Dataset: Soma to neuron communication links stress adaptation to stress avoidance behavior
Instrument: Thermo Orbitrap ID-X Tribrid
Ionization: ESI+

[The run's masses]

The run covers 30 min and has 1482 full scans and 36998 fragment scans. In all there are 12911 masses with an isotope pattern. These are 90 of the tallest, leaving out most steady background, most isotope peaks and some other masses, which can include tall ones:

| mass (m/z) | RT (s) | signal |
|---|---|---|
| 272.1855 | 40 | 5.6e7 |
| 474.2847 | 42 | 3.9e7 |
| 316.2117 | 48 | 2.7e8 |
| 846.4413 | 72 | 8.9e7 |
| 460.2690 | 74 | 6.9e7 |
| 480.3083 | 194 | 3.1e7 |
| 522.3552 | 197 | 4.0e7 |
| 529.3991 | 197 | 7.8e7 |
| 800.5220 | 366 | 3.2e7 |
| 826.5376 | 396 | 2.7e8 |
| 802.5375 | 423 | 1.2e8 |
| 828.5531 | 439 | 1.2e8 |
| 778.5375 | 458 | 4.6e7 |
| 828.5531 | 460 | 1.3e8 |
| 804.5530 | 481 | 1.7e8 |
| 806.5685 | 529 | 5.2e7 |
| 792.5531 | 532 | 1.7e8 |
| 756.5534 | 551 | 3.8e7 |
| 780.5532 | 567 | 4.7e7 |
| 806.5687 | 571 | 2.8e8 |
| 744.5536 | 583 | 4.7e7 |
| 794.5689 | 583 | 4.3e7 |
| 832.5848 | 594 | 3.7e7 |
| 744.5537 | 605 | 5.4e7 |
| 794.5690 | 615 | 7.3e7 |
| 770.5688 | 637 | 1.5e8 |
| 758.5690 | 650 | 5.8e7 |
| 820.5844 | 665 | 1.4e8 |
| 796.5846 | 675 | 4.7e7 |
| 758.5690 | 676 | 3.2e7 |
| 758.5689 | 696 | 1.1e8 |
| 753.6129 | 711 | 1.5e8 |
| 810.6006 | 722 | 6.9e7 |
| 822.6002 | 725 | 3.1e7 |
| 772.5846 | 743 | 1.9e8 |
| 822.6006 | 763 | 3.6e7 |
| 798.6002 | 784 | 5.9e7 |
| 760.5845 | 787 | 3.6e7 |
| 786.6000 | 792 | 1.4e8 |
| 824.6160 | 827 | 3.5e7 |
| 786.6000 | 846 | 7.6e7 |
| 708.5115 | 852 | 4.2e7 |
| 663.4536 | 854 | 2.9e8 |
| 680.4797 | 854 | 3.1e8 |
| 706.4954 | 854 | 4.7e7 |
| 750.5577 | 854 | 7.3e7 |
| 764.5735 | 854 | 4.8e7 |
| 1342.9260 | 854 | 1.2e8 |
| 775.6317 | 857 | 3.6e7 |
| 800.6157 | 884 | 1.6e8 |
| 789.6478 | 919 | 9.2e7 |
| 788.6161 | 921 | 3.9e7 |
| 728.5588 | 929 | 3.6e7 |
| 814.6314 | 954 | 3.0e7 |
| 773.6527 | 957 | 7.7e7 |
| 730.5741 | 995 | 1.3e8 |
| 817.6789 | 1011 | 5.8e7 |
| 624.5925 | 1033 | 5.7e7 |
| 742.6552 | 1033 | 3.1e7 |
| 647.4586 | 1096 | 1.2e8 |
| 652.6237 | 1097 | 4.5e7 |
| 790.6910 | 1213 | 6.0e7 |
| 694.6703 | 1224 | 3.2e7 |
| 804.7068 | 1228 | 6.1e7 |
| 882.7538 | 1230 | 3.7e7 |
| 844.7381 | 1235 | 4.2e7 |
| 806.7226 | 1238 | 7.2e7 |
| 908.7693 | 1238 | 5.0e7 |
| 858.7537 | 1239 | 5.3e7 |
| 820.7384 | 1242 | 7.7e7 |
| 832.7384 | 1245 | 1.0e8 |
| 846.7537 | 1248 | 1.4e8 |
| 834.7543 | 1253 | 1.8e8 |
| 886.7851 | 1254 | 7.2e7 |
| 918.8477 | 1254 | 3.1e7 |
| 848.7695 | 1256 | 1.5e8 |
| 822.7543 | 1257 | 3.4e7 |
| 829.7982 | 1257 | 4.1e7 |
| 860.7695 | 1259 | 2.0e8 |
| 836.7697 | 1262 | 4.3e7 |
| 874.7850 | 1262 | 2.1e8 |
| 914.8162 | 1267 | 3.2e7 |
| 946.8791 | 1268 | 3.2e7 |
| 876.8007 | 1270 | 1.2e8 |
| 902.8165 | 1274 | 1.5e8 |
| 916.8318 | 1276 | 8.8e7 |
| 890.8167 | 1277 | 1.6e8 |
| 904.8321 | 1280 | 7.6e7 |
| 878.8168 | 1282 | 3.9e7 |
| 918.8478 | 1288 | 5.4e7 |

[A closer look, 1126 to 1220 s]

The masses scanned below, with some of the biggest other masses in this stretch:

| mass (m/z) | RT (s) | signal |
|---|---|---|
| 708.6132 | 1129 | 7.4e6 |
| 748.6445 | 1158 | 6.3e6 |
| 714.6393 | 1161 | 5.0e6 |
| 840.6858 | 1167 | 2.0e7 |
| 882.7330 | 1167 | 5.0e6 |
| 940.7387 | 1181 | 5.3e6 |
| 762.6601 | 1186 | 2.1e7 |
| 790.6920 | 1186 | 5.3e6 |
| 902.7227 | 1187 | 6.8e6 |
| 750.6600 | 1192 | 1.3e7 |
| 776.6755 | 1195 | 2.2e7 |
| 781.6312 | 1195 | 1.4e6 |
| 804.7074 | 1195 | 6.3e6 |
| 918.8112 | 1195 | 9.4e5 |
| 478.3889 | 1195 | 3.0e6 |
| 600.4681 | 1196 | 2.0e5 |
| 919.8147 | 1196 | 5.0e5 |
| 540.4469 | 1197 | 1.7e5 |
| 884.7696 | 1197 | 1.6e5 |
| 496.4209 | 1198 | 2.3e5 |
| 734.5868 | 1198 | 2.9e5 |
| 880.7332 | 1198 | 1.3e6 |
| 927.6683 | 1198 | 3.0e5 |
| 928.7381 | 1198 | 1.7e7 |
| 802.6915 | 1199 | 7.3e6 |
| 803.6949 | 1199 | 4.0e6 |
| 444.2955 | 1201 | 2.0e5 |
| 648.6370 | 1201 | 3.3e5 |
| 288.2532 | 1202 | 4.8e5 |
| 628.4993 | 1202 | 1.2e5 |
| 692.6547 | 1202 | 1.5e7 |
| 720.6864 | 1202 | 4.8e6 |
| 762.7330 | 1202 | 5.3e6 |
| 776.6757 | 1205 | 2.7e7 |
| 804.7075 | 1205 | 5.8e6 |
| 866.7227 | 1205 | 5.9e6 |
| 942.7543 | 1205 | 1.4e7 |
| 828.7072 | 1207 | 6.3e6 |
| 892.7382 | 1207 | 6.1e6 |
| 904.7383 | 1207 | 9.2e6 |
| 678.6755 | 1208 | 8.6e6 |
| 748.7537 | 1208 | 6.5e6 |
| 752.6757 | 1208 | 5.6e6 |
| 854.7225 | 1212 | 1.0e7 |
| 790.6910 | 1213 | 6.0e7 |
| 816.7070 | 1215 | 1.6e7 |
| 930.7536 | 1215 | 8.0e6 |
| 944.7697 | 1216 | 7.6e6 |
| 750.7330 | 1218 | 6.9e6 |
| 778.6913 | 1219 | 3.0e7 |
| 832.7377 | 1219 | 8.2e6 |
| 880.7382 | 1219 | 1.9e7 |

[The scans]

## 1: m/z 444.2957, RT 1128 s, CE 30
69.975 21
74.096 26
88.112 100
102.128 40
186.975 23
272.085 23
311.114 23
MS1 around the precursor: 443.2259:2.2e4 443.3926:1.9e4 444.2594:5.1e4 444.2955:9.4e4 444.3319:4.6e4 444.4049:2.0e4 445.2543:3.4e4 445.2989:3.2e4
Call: By mass alone: 102.128 C6H16N+, 88.112 C5H14N+, 74.096 C4H12N+. Candidate ion formulas, none certain: C23H42NO7+ 0.44. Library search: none. The spectrum may be mixed.

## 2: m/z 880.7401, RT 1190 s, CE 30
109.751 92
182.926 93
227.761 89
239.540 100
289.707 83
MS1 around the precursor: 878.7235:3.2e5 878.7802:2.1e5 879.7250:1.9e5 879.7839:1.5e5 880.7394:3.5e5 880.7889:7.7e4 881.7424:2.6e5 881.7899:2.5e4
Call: Ion formula probably C56H98NO6+. This scan alone may not settle the call. Some main peaks are unassigned, so the spectrum may be mixed.

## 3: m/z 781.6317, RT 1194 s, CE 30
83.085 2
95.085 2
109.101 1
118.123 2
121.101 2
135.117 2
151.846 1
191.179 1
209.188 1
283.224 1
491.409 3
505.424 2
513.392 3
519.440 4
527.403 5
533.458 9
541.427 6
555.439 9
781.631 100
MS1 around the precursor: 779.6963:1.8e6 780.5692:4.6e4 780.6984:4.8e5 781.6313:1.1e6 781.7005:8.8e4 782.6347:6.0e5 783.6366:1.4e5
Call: Composition C48H86NaO6+; not identified further.
Peak assignments:
83.085 = C6H11+
95.085 = C7H11+
109.101 = C8H13+
121.101 = C9H13+
135.117 = C10H15+
191.179 = C14H23+
209.188 = C12H26NaO+
283.224 = C15H32NaO3+
491.409 = C31H55O4+
505.424 = C32H57O4+
519.440 = C33H59O4+
555.439 = C36H59O4+
781.631 = precursor

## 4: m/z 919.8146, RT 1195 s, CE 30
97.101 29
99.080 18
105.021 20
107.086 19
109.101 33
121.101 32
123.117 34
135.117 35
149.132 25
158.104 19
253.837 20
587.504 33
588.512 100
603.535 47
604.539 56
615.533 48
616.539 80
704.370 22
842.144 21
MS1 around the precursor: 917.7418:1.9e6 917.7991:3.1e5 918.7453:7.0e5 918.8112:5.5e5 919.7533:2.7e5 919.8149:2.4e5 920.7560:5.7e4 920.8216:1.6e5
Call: Composition C57H108NO7+; not identified further. The selected precursor is its M+1 isotope peak. The spectrum may be mixed.

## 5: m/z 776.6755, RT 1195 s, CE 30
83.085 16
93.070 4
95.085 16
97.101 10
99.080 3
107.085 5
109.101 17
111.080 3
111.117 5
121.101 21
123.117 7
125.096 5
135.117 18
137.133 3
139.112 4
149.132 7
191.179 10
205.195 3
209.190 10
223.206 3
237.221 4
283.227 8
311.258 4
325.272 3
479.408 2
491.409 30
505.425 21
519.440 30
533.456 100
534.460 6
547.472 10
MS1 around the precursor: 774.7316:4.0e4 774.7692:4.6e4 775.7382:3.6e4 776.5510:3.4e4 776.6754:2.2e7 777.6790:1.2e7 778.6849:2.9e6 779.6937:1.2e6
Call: Level 3: TG 45:3 | C48H86O6 | [M+NH4]+.
Peak assignments:
83.085 = C6H11+
95.085 = C7H11+
97.101 = C7H13+
107.085 = C8H11+
109.101 = C8H13+
111.117 = C8H15+
121.101 = C9H13+
123.117 = C9H15+
125.096 = C8H13O+
135.117 = C10H15+
149.132 = C11H17+
191.179 = C14H23+
209.190 = C14H25O+
283.227 = C17H31O3+
311.258 = C19H35O3+
491.409 = C31H55O4+
505.425 = C32H57O4+
519.440 = C33H59O4+
533.456 = C34H61O4+
547.472 = C35H63O4+

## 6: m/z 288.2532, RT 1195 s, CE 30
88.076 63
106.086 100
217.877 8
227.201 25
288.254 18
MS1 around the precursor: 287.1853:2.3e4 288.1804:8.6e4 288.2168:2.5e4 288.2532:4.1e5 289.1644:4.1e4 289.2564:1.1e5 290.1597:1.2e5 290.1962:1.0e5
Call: Lauryl diethanolamide, CCCCCCCCCCCC(=O)N(CCO)CCO or a close isomer (C16H33NO3, [M+H]+). Class: Fatty Acyls.
Ranked candidates for C16H33NO3 [M+H]+:
Lauryl diethanolamide, CCCCCCCCCCCC(=O)N(CCO)CCO 0.16
not listed 0.84
Peak assignments:
88.076 = C4H10NO+
106.086 = C4H12NO2+
227.201 = C14H27O2+ loss of C2H7NO
288.254 = precursor

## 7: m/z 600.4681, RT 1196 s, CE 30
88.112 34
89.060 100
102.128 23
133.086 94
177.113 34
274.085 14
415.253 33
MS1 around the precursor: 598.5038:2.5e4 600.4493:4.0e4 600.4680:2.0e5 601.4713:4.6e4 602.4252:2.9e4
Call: Composition C30H66NO10+; not identified further. Class: Organooxygen compounds.
Peak assignments:
89.060 = C4H9O2+
133.086 = C6H13O3+
415.253 = C18H39O10+

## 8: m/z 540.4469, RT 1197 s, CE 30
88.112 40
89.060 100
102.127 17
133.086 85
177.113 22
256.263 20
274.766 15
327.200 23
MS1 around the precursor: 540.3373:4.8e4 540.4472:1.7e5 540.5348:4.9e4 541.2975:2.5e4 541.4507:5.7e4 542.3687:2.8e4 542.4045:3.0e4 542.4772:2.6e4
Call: Composition C28H62NO8+; not identified further.
Peak assignments:
256.263 = C16H34NO+
327.200 = C14H31O8+

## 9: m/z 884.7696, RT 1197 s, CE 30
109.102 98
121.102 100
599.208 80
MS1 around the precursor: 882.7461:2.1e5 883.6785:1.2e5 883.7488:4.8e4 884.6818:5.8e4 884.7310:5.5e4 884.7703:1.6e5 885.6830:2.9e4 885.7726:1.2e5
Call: Ion formula probably C56H102NO6+.
Peak assignments:
109.102 = C8H13+
121.102 = C9H13+

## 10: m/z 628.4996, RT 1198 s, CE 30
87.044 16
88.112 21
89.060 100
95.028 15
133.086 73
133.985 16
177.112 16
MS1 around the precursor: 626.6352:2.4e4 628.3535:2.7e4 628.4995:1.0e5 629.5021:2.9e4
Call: Composition C32H70NO10+; not identified further. Class: Organooxygen compounds.
Peak assignments:
87.044 = C4H7O2+
89.060 = C4H9O2+
133.086 = C6H13O3+
177.112 = C8H17O4+

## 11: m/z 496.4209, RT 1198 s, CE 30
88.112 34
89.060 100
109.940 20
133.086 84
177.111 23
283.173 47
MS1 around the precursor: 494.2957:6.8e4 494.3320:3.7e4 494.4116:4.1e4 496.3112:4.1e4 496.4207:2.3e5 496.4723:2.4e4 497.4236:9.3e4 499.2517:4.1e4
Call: Composition C26H58NO7+; not identified further.

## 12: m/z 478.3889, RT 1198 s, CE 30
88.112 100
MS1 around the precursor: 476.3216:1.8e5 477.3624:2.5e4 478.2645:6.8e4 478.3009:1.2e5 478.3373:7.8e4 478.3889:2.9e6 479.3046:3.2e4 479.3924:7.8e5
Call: Composition C29H52NO4+; not identified further. Class: Steroids and steroid derivatives.
Peak assignments:
88.112 = C5H14N+

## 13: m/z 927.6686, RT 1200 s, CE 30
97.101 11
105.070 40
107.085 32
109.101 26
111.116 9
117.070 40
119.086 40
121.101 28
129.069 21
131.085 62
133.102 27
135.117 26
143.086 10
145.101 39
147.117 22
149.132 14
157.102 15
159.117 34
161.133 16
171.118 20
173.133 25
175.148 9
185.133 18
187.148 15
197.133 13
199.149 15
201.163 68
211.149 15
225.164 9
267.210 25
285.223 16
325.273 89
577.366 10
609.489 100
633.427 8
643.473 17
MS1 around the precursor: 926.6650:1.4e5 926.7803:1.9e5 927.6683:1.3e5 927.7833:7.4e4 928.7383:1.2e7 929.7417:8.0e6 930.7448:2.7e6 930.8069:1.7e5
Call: By mass alone: 161.133 C12H17+, 159.117 C12H15+, 149.132 C11H17+, 145.101 C11H13+, 131.085 C10H11+, 129.069 C10H9+, 121.101 C9H13+, 119.086 C9H11+, 117.070 C9H9+, 111.116 C8H15+, 109.101 C8H13+, 107.085 C8H11+, 105.070 C8H9+, 97.101 C7H13+. Formula: undetermined. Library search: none.

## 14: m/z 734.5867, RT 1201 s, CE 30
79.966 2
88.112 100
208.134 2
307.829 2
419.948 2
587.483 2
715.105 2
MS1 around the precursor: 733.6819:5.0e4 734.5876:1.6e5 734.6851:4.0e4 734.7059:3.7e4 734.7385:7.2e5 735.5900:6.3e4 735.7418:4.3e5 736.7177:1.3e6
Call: By mass alone: 88.112 C5H14N+. Candidate ion formulas, none certain: C51H76NO2+ 0.54. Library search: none. The spectrum may be mixed.

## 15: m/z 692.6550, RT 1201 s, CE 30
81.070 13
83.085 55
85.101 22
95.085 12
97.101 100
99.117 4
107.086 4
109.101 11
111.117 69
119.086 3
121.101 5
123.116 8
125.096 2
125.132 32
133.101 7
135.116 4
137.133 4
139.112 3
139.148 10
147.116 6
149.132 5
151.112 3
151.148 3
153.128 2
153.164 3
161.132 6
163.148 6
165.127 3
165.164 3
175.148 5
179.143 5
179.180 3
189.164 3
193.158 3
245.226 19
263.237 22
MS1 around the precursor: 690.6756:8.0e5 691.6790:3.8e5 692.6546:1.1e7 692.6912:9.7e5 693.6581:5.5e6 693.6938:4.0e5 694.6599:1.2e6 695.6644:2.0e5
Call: Ion formula probably C44H86NO4+.
Peak assignments:
81.070 = C6H9+
83.085 = C6H11+
85.101 = C6H13+
95.085 = C7H11+
97.101 = C7H13+
99.117 = C7H15+
109.101 = C8H13+
111.117 = C8H15+
121.101 = C9H13+
123.116 = C9H15+
125.132 = C9H17+
133.101 = C10H13+
135.116 = C10H15+
139.148 = C10H19+
147.116 = C11H15+
149.132 = C11H17+
161.132 = C12H17+
163.148 = C12H19+
175.148 = C13H19+
179.143 = C12H19O+
245.226 = C18H29+
263.237 = C18H31O+

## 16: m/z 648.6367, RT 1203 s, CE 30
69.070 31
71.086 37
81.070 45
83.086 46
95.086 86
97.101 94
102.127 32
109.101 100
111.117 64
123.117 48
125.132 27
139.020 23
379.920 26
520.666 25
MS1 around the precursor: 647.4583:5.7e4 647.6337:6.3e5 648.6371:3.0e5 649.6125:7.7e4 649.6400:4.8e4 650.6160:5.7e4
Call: By mass alone: 125.132 C9H17+, 123.117 C9H15+, 111.117 C8H15+, 109.101 C8H13+, 102.127 C6H16N+, 97.101 C7H13+, 95.086 C7H11+, 81.070 C6H9+, 71.086 C5H11+, 69.070 C5H9+. Formula: undetermined. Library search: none.

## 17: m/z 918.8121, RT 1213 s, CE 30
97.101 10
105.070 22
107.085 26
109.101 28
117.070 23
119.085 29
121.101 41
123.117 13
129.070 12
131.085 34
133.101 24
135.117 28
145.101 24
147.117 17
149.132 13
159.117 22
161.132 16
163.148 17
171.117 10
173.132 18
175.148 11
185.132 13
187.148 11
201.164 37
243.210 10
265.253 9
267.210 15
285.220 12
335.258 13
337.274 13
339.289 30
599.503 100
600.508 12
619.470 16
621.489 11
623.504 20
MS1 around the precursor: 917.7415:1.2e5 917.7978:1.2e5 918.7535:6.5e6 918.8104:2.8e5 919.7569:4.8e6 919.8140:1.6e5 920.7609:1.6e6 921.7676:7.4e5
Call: By mass alone: 173.132 C13H17+, 171.117 C13H15+, 163.148 C12H19+, 161.132 C12H17+, 159.117 C12H15+, 149.132 C11H17+, 147.117 C11H15+, 145.101 C11H13+, 135.117 C10H15+, 133.101 C10H13+, 131.085 C10H11+, 129.070 C10H9+, 123.117 C9H15+, 121.101 C9H13+, 119.085 C9H11+, 117.070 C9H9+, 109.101 C8H13+, 107.085 C8H11+, 105.070 C8H9+, 97.101 C7H13+. Formula: undetermined. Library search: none. The spectrum may be mixed.

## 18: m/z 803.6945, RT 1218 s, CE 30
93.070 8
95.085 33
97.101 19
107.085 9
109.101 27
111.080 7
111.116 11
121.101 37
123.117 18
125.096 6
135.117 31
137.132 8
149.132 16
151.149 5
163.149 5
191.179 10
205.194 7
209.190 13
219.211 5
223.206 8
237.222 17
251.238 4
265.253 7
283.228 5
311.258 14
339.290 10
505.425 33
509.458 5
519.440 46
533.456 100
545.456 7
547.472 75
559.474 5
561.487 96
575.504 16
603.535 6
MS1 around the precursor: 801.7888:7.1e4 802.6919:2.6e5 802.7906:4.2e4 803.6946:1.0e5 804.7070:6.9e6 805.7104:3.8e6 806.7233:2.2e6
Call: Ion formula probably C50H92NO6+.

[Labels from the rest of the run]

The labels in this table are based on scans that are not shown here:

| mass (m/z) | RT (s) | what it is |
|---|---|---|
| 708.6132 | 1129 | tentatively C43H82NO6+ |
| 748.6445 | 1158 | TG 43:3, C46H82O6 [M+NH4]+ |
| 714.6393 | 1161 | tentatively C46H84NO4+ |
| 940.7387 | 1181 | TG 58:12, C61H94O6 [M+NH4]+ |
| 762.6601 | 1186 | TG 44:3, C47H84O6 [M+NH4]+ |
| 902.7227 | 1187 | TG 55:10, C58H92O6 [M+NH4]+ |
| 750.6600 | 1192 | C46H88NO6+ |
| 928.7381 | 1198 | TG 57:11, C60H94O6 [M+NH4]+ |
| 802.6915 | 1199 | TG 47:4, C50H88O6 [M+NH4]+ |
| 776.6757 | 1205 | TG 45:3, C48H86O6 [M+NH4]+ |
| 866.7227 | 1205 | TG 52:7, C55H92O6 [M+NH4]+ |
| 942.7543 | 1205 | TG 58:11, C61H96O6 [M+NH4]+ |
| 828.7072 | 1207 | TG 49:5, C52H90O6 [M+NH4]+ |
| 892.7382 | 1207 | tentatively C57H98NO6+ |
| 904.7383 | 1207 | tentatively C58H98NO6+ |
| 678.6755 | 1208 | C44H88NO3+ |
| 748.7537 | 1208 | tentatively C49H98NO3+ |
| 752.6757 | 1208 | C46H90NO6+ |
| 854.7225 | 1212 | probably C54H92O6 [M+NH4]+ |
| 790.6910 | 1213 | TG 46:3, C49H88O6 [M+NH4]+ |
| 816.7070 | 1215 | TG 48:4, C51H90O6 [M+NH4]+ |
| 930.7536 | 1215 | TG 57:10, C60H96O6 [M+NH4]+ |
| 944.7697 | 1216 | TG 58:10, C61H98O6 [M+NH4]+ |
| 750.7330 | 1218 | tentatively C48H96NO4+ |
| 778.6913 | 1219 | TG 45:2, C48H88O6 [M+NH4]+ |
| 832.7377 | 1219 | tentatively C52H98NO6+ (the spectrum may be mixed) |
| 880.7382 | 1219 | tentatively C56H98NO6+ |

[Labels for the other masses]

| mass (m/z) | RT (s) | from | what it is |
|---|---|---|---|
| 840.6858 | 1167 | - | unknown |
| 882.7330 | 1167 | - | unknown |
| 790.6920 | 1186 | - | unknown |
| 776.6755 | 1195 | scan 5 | TG 45:3, C48H86O6 [M+NH4]+ |
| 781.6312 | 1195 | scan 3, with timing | probably [M+Na]+ of the molecule that gives 776.6755 (TG 45:3) |
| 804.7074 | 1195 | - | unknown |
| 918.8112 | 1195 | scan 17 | unknown |
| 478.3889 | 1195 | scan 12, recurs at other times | C29H52NO4+ (perhaps background, or a peak's tail) |
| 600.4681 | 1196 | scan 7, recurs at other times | C30H66NO10+ (perhaps background, or a peak's tail) |
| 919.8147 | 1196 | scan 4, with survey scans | probably an isotope peak of 918.8112 |
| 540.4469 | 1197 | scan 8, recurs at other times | C28H62NO8+ (perhaps background, or a peak's tail) |
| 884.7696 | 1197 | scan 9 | tentatively C56H102NO6+ |
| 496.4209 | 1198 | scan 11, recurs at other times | C26H58NO7+ (perhaps background, or a peak's tail) |
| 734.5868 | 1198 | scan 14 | unknown |
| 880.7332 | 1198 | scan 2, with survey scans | probably an isotope peak of 878.7227, and not the ion that its scan alone suggests |
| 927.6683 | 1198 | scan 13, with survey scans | probably an isotope peak of 926.6650 |
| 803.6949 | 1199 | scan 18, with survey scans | probably an isotope peak of 802.6915 |
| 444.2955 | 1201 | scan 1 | unknown |
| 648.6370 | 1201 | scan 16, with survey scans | probably an isotope peak of 647.6336 |
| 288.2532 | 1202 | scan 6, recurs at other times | Lauryl diethanolamide or an isomer, C16H33NO3 [M+H]+, usually a lab contaminant (perhaps background, or a peak's tail) |
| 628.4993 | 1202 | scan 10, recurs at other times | C32H70NO10+ (perhaps background, or a peak's tail) |
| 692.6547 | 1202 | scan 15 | tentatively C44H86NO4+ |
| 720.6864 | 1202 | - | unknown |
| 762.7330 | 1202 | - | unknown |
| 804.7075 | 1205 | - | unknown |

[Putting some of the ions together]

- At 1195 s, 2 masses probably come from one molecule, TG 45:3 (C48H86O6): 776.6755 [M+NH4]+ and 781.6312 [M+Na]+.